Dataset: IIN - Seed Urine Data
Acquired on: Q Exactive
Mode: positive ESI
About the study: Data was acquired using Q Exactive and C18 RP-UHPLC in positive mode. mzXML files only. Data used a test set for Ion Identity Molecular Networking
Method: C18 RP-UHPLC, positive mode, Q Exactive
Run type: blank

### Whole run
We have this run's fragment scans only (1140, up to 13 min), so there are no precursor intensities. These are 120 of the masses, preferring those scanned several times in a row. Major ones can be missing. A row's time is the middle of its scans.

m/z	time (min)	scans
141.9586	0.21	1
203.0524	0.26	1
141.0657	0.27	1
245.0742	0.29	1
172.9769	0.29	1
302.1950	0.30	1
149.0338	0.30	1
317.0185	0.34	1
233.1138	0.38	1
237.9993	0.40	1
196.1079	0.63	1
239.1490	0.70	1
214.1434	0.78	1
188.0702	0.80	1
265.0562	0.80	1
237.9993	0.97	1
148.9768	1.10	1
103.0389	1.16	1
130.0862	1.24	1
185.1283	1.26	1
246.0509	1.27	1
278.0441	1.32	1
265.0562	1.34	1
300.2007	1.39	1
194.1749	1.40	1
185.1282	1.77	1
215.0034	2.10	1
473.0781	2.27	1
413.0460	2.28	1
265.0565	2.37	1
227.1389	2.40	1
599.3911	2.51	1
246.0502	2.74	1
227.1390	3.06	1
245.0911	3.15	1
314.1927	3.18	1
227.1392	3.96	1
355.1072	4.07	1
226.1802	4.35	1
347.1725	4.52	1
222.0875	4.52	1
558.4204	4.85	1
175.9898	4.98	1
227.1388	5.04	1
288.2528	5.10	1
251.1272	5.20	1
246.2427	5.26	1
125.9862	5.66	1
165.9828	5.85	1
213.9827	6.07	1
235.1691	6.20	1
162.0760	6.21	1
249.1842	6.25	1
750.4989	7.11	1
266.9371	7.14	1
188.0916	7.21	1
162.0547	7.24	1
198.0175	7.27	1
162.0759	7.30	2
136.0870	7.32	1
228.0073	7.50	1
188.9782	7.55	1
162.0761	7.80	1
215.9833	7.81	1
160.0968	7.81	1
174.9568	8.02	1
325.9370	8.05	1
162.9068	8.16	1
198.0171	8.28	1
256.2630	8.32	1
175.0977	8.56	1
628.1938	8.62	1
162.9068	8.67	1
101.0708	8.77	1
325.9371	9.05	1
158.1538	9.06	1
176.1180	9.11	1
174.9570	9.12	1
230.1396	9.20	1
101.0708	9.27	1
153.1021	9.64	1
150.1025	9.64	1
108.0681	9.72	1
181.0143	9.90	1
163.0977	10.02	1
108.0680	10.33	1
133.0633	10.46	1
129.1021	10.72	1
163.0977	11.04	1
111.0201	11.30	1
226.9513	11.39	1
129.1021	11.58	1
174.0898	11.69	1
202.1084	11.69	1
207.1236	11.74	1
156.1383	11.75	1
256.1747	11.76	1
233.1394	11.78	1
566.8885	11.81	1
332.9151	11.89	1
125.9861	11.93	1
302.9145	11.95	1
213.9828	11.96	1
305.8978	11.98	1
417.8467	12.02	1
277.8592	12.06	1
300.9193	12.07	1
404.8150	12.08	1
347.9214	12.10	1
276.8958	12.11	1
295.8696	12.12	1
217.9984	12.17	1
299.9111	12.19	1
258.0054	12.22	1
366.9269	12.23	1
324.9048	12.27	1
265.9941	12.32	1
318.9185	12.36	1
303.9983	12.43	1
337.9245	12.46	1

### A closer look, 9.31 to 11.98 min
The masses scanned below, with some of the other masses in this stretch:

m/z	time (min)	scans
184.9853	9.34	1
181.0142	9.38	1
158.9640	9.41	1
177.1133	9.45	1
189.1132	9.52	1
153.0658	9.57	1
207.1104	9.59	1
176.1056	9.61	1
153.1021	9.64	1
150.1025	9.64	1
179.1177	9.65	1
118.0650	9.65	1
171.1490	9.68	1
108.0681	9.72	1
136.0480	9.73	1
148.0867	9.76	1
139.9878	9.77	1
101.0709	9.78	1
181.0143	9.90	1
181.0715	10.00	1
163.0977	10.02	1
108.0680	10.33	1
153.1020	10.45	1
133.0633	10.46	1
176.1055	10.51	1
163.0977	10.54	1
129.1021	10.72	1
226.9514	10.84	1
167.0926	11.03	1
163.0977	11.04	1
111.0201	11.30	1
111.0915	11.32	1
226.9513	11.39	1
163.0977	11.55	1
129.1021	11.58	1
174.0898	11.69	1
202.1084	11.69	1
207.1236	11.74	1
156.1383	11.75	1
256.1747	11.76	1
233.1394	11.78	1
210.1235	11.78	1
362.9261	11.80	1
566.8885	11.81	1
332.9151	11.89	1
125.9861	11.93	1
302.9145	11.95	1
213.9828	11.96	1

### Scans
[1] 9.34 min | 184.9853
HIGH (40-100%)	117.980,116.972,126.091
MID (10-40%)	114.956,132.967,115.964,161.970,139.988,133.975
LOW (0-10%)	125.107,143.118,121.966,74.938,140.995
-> Reads as inorganic or metal-containing ion. (p = 0.80)

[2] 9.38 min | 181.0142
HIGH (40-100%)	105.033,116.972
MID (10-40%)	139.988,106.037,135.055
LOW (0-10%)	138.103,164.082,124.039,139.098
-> Reads as inorganic or metal-containing ion. (p = 0.80)

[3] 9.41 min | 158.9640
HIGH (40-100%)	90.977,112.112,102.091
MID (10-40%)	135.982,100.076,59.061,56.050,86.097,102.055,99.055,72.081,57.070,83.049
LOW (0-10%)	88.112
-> Reads as salt cluster ion. A better scan would help confirm this. (p = 0.78)

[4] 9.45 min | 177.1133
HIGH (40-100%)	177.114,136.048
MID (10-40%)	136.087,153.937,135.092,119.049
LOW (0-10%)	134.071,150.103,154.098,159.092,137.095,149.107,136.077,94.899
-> Ion formula probably C9H13N4+. The call may need more than this one scan.

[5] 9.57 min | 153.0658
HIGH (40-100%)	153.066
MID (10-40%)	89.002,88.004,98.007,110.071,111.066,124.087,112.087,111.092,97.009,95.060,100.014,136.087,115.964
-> C7H9N2O2+; most likely C7H8N2O2 as [M+H]+. No structure assigned.

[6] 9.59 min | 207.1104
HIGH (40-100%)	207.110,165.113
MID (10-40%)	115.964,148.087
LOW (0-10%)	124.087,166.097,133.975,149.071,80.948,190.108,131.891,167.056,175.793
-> [M+Na]+ of C9H16N2O2; best candidate, uncertain: N-[3-(2-oxopyrrolidin-1-yl)propyl]acetamide, CC(=O)NCCCN1CCCC1=O. This ion alone may not settle the call. (p = 0.58)

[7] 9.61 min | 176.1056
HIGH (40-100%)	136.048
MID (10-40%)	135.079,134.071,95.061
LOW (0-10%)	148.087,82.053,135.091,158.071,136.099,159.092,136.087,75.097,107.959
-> Fragments with one fitting formula: 148.087 C8H10N3+, 136.087 C7H10N3+, 134.071 C7H8N3+. Formula: undetermined. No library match.

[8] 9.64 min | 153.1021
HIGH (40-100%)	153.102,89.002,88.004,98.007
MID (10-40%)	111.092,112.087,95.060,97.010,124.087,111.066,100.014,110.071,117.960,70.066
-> Neutral losses: C2H2O to 111.092. Fragments with one fitting formula: 124.087 C6H10N3+, 112.087 C5H10N3+, 111.092 C6H11N2+, 111.066 C4H7N4+, 110.071 C5H8N3+, 95.060 C5H7N2+, 70.066 C4H8N+. Possible markers: 110.071 (histidine immonium), 70.066 (proline immonium). Formula: undetermined. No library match.

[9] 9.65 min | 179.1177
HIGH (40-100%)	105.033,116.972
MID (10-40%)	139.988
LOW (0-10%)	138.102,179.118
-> Ion formula probably C10H15N2O+. (p = 0.86).
Peak assignments: 179.118: precursor; 105.033: C7H5O+

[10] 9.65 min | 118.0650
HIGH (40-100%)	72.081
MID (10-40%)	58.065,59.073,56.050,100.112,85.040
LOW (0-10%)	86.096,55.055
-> Ion formula C8H8N+; adduct and structure open. A better scan would help confirm this.

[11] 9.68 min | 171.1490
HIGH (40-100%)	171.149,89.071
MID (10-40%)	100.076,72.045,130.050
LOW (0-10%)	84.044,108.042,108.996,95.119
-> [M+H]+ of C9H18N2O; a weak lead is 3-Cyclohexyl-1,1-dimethylurea, CN(C)C(=O)NC1CCCCC1 or something close to it. (p = 0.55).
Ranked candidates for C9H18N2O [M+H]+: 3-Cyclohexyl-1,1-dimethylurea, CN(C)C(=O)NC1CCCCC1 (43%); not listed (57%)
Peak assignments: 171.149: precursor; 100.076: C5H10NO+; 89.071: C3H9N2O+; 84.044: C4H6NO+; 72.045: C3H6NO+

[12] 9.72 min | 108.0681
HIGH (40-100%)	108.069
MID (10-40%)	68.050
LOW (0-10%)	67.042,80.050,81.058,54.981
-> Neutral losses: HCN to 81.058. Fragments with one fitting formula: 80.050 C5H6N+, 68.050 C4H6N+. Formula: undetermined. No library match.

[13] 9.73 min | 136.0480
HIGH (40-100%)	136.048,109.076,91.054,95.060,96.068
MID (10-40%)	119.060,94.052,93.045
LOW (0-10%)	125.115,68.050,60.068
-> Fragments with one fitting formula: 68.050 C4H6N+. Formula: undetermined. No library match.

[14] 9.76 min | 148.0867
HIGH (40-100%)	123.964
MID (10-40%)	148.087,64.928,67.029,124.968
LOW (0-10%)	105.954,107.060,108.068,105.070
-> Ion formula probably C8H10N3+. Some main peaks are unassigned, so the spectrum may be mixed.

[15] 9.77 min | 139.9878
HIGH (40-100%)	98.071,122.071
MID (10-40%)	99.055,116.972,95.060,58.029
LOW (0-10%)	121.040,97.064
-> Formula: undetermined. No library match.

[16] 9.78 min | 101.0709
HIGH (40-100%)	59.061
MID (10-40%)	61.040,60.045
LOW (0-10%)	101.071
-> C4H9N2O+; most likely C4H8N2O as [M+H]+. No structure assigned. (p = 0.80).
Ranked candidates for C4H8N2O [M+H]+: N-(1-aminoethylidene)acetamide, CC(=O)N=C(C)N (10%); N-(methyliminomethyl)acetamide, CN=CNC(C)=O (5%); not listed (85%)
Peak assignments: 101.071: precursor; 60.045: C2H6NO+; 59.061: C2H7N2+

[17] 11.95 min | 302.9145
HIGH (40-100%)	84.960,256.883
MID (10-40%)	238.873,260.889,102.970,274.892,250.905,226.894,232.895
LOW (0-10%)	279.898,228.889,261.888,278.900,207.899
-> Reads as inorganic or metal-containing ion. (p = 0.80)

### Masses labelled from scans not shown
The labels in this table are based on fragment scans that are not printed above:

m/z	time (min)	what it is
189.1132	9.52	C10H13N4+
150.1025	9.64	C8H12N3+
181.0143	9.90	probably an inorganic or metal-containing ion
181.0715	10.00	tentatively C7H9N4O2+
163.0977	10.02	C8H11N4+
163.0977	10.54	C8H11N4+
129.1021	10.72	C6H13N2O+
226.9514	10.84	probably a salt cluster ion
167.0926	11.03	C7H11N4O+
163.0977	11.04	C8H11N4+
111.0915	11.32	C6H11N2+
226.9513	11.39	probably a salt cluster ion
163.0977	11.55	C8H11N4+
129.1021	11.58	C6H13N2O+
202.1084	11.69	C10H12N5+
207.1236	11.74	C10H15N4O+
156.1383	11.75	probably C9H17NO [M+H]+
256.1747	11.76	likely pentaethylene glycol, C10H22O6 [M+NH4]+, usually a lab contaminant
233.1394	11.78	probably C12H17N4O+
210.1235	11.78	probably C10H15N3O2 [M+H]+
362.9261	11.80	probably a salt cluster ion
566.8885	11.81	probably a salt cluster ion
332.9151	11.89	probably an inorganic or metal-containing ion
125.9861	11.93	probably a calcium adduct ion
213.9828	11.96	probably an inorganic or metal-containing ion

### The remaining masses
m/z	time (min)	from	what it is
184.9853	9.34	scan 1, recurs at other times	probably an inorganic or metal-containing ion (perhaps background, or a peak's tail)
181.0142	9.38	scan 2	probably an inorganic or metal-containing ion
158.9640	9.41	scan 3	probably a salt cluster ion
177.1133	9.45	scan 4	tentatively C9H13N4+
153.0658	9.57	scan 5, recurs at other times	probably C7H8N2O2 [M+H]+ (perhaps background, or a peak's tail)
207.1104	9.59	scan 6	tentatively N-[3-(2-oxopyrrolidin-1-yl)propyl]acetamide, C9H16N2O2 [M+Na]+
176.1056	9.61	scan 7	unknown
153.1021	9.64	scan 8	unknown
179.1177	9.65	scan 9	tentatively C10H15N2O+
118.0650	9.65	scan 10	probably C8H8N+
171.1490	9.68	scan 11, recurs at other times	tentatively 3-Cyclohexyl-1,1-dimethylurea or an isomer, C9H18N2O [M+H]+ (perhaps background, or a peak's tail)
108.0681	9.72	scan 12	unknown
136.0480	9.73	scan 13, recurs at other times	unknown (perhaps background, or a peak's tail)
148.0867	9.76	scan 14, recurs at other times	tentatively C8H10N3+ (the spectrum may be mixed) (perhaps background, or a peak's tail)
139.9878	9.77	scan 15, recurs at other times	unknown (perhaps background, or a peak's tail)
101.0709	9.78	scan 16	probably C4H8N2O [M+H]+
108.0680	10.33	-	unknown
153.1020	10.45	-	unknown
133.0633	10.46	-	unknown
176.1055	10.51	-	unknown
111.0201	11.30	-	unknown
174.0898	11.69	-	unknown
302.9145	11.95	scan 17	probably an inorganic or metal-containing ion